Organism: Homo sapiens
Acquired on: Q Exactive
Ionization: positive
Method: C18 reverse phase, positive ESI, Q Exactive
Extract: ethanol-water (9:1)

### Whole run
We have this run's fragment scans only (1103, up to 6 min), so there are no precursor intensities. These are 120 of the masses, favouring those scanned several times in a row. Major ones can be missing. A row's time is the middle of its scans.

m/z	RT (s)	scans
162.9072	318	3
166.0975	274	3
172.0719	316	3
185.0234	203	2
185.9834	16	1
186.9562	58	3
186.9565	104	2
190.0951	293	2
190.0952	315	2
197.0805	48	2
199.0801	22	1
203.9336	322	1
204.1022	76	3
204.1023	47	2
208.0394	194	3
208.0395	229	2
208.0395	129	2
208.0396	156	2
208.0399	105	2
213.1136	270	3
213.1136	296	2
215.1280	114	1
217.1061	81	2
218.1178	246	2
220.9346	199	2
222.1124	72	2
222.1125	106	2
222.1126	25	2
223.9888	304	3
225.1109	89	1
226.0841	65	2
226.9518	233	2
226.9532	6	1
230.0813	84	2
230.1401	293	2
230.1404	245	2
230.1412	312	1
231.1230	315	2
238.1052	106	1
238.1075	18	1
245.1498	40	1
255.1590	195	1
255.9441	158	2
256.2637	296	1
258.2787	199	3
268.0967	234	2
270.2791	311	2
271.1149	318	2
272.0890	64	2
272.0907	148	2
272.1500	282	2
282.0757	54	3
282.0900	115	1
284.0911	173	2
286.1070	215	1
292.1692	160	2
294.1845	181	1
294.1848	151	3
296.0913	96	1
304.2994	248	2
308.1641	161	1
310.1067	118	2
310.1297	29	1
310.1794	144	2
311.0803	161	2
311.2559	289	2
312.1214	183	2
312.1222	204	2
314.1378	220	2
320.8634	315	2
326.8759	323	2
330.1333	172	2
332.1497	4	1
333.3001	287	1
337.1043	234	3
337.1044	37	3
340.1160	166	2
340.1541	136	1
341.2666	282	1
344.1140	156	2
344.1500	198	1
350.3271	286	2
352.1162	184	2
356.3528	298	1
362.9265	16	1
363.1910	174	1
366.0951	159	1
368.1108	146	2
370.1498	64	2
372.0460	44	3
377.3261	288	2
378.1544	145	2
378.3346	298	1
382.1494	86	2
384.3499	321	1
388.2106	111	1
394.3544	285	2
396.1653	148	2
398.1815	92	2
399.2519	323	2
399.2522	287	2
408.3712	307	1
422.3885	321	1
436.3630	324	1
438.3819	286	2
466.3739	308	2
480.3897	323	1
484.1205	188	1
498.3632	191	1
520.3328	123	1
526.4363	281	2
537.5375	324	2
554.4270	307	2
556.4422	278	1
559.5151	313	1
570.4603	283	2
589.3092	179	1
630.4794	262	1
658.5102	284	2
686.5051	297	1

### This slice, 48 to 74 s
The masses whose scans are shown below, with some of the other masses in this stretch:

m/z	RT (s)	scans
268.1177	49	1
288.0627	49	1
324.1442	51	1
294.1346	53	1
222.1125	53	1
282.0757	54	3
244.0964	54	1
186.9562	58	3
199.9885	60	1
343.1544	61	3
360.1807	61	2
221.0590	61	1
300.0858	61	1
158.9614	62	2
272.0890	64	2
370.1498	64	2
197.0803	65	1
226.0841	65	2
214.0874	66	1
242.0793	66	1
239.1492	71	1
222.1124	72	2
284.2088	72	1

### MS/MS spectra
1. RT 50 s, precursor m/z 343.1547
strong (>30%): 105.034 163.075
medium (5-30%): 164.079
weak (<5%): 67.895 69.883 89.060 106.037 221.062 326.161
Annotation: Tentatively Di(propylene glycol) dibenzoate, CC(COCC(C)OC(=O)c1ccccc1)OC(=O)c1ccccc1 (C20H22O5, [M+H]+).
Structure candidates for C20H22O5 [M+H]+, most likely first:
  Di(propylene glycol) dibenzoate, CC(COCC(C)OC(=O)c1ccccc1)OC(=O)c1ccccc1 (61%)
  2-(2-benzoyloxypropoxy)propyl benzoate, CC(COC(=O)c1ccccc1)OCC(C)OC(=O)c1ccccc1 (11%)
  3-(3-benzoyloxypropoxy)propyl benzoate, O=C(OCCCOCCCOC(=O)c1ccccc1)c1ccccc1 (10%)
  2-(1-benzoyloxypropan-2-yloxy)propyl benzoate, CC(COC(=O)c1ccccc1)OC(C)COC(=O)c1ccccc1 (9%)
  something else (9%)
Peak assignments:
  105.034 C7H5O+
  163.075 C10H11O2+

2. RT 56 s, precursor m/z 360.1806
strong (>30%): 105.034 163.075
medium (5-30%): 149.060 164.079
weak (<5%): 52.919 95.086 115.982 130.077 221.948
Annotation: Tentatively Di(propylene glycol) dibenzoate, CC(COCC(C)OC(=O)c1ccccc1)OC(=O)c1ccccc1 (C20H22O5, [M+NH4]+).
Structure candidates for C20H22O5 [M+NH4]+, most likely first:
  Di(propylene glycol) dibenzoate, CC(COCC(C)OC(=O)c1ccccc1)OC(=O)c1ccccc1 (61%)
  2-(2-benzoyloxypropoxy)propyl benzoate, CC(COC(=O)c1ccccc1)OCC(C)OC(=O)c1ccccc1 (14%)
  2-(1-benzoyloxypropan-2-yloxy)propyl benzoate, CC(COC(=O)c1ccccc1)OC(C)COC(=O)c1ccccc1 (6%)
  3-(3-benzoyloxypropoxy)propyl benzoate, O=C(OCCCOCCCOC(=O)c1ccccc1)c1ccccc1 (4%)
  something else (15%)
Peak assignments:
  105.034 C7H5O+
  149.060 C9H9O2+
  163.075 C10H11O2+

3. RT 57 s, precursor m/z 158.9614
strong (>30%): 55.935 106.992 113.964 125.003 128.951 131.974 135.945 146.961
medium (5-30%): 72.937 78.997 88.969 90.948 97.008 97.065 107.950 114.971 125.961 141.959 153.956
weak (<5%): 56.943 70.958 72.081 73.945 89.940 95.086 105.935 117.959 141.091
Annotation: Likely salt cluster ion.

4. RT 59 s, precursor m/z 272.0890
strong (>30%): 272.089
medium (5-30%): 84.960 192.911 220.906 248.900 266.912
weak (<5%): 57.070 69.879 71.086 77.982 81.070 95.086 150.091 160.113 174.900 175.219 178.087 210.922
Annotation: Likely inorganic or metal-containing ion.

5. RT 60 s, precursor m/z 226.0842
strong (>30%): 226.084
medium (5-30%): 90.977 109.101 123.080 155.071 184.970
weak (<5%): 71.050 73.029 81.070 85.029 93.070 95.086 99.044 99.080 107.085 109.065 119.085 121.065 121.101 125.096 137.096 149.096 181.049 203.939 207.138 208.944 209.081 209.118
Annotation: Tentative composition C12H13NNaO2+. Another ion of the same compound would help confirm this.

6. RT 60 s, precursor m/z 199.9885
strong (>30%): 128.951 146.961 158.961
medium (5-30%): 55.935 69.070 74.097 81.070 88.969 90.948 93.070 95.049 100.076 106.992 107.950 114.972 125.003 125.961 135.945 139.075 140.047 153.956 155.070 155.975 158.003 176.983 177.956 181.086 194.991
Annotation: Likely inorganic or metal-containing ion.

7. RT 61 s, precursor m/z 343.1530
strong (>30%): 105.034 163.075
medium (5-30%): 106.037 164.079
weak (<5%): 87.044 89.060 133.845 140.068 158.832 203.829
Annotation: Tentatively Di(propylene glycol) dibenzoate, CC(COCC(C)OC(=O)c1ccccc1)OC(=O)c1ccccc1 (C20H22O5, [M+H]+).
Structure candidates for C20H22O5 [M+H]+, most likely first:
  Di(propylene glycol) dibenzoate, CC(COCC(C)OC(=O)c1ccccc1)OC(=O)c1ccccc1 (61%)
  2-(2-benzoyloxypropoxy)propyl benzoate, CC(COC(=O)c1ccccc1)OCC(C)OC(=O)c1ccccc1 (11%)
  3-(3-benzoyloxypropoxy)propyl benzoate, O=C(OCCCOCCCOC(=O)c1ccccc1)c1ccccc1 (10%)
  2-(1-benzoyloxypropan-2-yloxy)propyl benzoate, CC(COC(=O)c1ccccc1)OC(C)COC(=O)c1ccccc1 (9%)
  something else (9%)
Peak assignments:
  105.034 C7H5O+
  163.075 C10H11O2+

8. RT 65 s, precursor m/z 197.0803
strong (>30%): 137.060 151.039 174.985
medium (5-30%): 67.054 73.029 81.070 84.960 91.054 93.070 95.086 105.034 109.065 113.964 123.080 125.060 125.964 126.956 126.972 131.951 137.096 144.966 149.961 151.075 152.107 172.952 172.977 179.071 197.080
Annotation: C10H13O4+; most likely C10H12O4 as [M+H]+. No structure assigned.
Peak assignments:
  67.054 C5H7+
  73.029 C3H5O2+
  81.070 C6H9+
  91.054 C7H7+
  93.070 C7H9+
  95.086 C7H11+
  105.034 C7H5O+ (loss of C3H8O3)
  109.065 C7H9O+ (loss of C3H4O3)
  123.080 C8H11O+ (loss of C2H2O3)
  125.060 C7H9O2+ (loss of C3H4O2)
  137.060 C8H9O2+ (loss of C2H4O2)
  151.039 C8H7O3+ (loss of C2H6O)
  151.075 C9H11O2+ (loss of CH2O2)
  179.071 C10H11O3+ (loss of H2O)
  197.080 precursor

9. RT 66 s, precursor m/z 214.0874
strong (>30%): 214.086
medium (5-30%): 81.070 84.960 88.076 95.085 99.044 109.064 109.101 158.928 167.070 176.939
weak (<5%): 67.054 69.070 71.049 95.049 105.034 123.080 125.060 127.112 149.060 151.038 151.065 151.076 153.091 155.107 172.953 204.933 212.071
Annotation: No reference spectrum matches. No confident formula. By mass alone: 95.049 C6H7O+, 88.076 C4H10NO+, 81.070 C6H9+, 67.054 C5H7+.

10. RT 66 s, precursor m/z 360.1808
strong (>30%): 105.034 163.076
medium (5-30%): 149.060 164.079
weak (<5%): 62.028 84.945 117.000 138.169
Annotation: Tentatively Di(propylene glycol) dibenzoate, CC(COCC(C)OC(=O)c1ccccc1)OC(=O)c1ccccc1 (C20H22O5, [M+NH4]+). Likely class: Benzene and substituted derivatives.
Structure candidates for C20H22O5 [M+NH4]+, most likely first:
  Di(propylene glycol) dibenzoate, CC(COCC(C)OC(=O)c1ccccc1)OC(=O)c1ccccc1 (62%)
  2-(2-benzoyloxypropoxy)propyl benzoate, CC(COC(=O)c1ccccc1)OCC(C)OC(=O)c1ccccc1 (14%)
  2-(1-benzoyloxypropan-2-yloxy)propyl benzoate, CC(COC(=O)c1ccccc1)OC(C)COC(=O)c1ccccc1 (6%)
  3-(3-benzoyloxypropoxy)propyl benzoate, O=C(OCCCOCCCOC(=O)c1ccccc1)c1ccccc1 (4%)
  something else (14%)
Peak assignments:
  105.034 C7H5O+
  149.060 C9H9O2+
  163.076 C10H11O2+

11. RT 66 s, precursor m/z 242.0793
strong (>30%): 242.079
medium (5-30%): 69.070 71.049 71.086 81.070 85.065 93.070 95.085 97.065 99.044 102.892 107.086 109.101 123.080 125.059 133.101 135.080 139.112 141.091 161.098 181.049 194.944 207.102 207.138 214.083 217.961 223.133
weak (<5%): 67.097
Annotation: Tentative composition C12H13NNaO3+. Another ion of the same compound would help confirm this.
Peak assignments:
  69.070 C5H9+
  71.049 C4H7O+
  81.070 C6H9+
  85.065 C5H9O+
  93.070 C7H9+
  95.085 C7H11+
  97.065 C6H9O+
  99.044 C5H7O2+
  107.086 C8H11+
  123.080 C8H11O+
  125.059 C7H9O2+
  133.101 C10H13+
  135.080 C9H11O+
  181.049 C10H8NNaO+•
  214.083 C11H13NNaO2+ (loss of CO)
  242.079 precursor

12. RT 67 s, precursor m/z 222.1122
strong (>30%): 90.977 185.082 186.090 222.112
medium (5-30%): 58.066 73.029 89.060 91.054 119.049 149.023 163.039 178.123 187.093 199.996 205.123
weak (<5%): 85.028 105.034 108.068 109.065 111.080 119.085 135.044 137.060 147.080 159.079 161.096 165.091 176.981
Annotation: Tentative composition C12H16NO3+.

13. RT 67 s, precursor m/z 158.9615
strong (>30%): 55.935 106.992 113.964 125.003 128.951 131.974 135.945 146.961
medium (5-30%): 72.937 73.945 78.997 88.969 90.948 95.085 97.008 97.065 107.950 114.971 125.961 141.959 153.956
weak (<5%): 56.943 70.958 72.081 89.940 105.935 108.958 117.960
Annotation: Likely salt cluster ion.

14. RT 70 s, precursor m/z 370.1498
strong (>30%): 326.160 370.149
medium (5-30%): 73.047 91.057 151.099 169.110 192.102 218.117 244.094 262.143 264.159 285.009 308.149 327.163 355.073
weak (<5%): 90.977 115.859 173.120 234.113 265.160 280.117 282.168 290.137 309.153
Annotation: Tentative composition C17H24NO8+. This spectrum alone may not be enough to confirm it.
Peak assignments:
  192.102 C11H14NO2+
  218.117 C13H16NO2+
  234.113 C13H16NO3+
  262.143 C15H20NO3+
  264.159 C15H22NO3+
  280.117 C14H18NO5+ (loss of C3H6O3)
  282.168 C15H24NO4+ (loss of C2O4)
  308.149 C16H22NO5+ (loss of CH2O3)
  326.160 C16H24NO6+ (loss of CO2)
  370.149 precursor

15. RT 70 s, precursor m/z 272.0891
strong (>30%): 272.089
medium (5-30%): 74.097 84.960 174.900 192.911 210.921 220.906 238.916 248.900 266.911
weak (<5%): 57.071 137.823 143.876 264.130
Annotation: Likely inorganic or metal-containing ion.

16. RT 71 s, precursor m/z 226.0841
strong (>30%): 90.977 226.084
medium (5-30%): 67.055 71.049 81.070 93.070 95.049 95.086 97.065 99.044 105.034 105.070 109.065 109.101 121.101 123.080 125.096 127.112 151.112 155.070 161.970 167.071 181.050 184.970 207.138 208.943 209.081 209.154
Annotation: Tentative composition C12H13NNaO2+. Another ion of the same compound would help confirm this.
Peak assignments:
  67.055 C5H7+
  71.049 C4H7O+
  81.070 C6H9+
  93.070 C7H9+
  95.049 C6H7O+
  95.086 C7H11+
  97.065 C6H9O+
  99.044 C5H7O2+
  105.034 C7H5O+
  105.070 C8H9+
  109.065 C7H9O+
  121.101 C9H13+
  123.080 C8H11O+
  155.070 C9H10NNa+•
  167.071 C10H10NNa+•
  181.050 C10H8NNaO+•
  209.081 C12H12NNaO+•
  226.084 precursor

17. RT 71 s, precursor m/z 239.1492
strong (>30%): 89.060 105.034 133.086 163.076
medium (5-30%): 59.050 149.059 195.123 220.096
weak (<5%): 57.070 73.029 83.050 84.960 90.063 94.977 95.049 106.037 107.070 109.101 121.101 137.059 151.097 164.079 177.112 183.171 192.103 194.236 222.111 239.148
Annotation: Tentatively pentaethylene glycol, OCCOCCOCCOCCOCCO (C10H22O6, [M+H]+). Likely class: Organooxygen compounds.
Structure candidates for C10H22O6 [M+H]+, most likely first:
  pentaethylene glycol, OCCOCCOCCOCCOCCO (53%)
  something else (47%)
Peak assignments:
  59.050 C3H7O+
  89.060 C4H9O2+
  105.034 C7H5O+
  133.086 C6H13O3+
  195.123 C8H19O5+ (loss of C2H4O)
  239.148 precursor

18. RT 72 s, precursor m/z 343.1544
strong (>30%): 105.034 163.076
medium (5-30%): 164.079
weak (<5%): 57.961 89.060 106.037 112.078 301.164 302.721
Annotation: Tentatively Di(propylene glycol) dibenzoate, CC(COCC(C)OC(=O)c1ccccc1)OC(=O)c1ccccc1 (C20H22O5, [M+H]+).
Structure candidates for C20H22O5 [M+H]+, most likely first:
  Di(propylene glycol) dibenzoate, CC(COCC(C)OC(=O)c1ccccc1)OC(=O)c1ccccc1 (61%)
  2-(2-benzoyloxypropoxy)propyl benzoate, CC(COC(=O)c1ccccc1)OCC(C)OC(=O)c1ccccc1 (11%)
  3-(3-benzoyloxypropoxy)propyl benzoate, O=C(OCCCOCCCOC(=O)c1ccccc1)c1ccccc1 (10%)
  2-(1-benzoyloxypropan-2-yloxy)propyl benzoate, CC(COC(=O)c1ccccc1)OC(C)COC(=O)c1ccccc1 (9%)
  something else (9%)
Peak assignments:
  105.034 C7H5O+
  163.076 C10H11O2+

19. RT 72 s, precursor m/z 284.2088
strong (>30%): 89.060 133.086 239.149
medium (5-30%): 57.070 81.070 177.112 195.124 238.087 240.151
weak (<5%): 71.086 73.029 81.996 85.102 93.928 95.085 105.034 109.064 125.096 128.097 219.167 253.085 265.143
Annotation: Tentatively 3,6,9,12,15-Pentaoxaheptadecan-1-ol, CCOCCOCCOCCOCCOCCO (C12H26O6, [M+NH4]+).
Structure candidates for C12H26O6 [M+NH4]+, most likely first:
  3,6,9,12,15-Pentaoxaheptadecan-1-ol, CCOCCOCCOCCOCCOCCO (53%)
  something else (47%)
Peak assignments:
  57.070 C4H9+
  73.029 C3H5O2+
  81.070 C6H9+
  89.060 C4H9O2+
  95.085 C7H11+
  133.086 C6H13O3+
  195.124 C8H19O5+ (loss of C4H11NO)
  239.149 C10H23O6+ (loss of C2H7N)

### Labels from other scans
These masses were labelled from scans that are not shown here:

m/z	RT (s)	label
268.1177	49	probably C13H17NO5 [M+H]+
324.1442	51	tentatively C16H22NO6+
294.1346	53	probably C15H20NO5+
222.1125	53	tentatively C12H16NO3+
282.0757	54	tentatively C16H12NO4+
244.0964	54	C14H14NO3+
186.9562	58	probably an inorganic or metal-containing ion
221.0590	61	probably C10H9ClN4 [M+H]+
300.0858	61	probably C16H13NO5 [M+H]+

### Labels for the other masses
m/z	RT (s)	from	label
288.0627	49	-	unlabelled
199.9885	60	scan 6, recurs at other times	probably an inorganic or metal-containing ion (perhaps background, or a peak's tail)
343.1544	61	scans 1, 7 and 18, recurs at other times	tentatively Di(propylene glycol) dibenzoate, C20H22O5 [M+H]+, usually a lab contaminant (perhaps background, or a peak's tail)
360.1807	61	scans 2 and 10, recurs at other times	tentatively Di(propylene glycol) dibenzoate, C20H22O5 [M+NH4]+, usually a lab contaminant (perhaps background, or a peak's tail)
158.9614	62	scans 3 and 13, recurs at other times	probably a salt cluster ion (perhaps background, or a peak's tail)
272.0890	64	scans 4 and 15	probably an inorganic or metal-containing ion
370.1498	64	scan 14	tentatively C17H24NO8+
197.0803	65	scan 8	probably C10H12O4 [M+H]+
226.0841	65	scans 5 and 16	tentatively C12H13NNaO2+
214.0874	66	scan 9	unlabelled
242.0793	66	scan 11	tentatively C12H13NNaO3+
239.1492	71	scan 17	tentatively pentaethylene glycol, C10H22O6 [M+H]+, usually a lab contaminant
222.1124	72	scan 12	tentatively C12H16NO3+
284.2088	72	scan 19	tentatively 3,6,9,12,15-Pentaoxaheptadecan-1-ol, C12H26O6 [M+NH4]+, usually a lab contaminant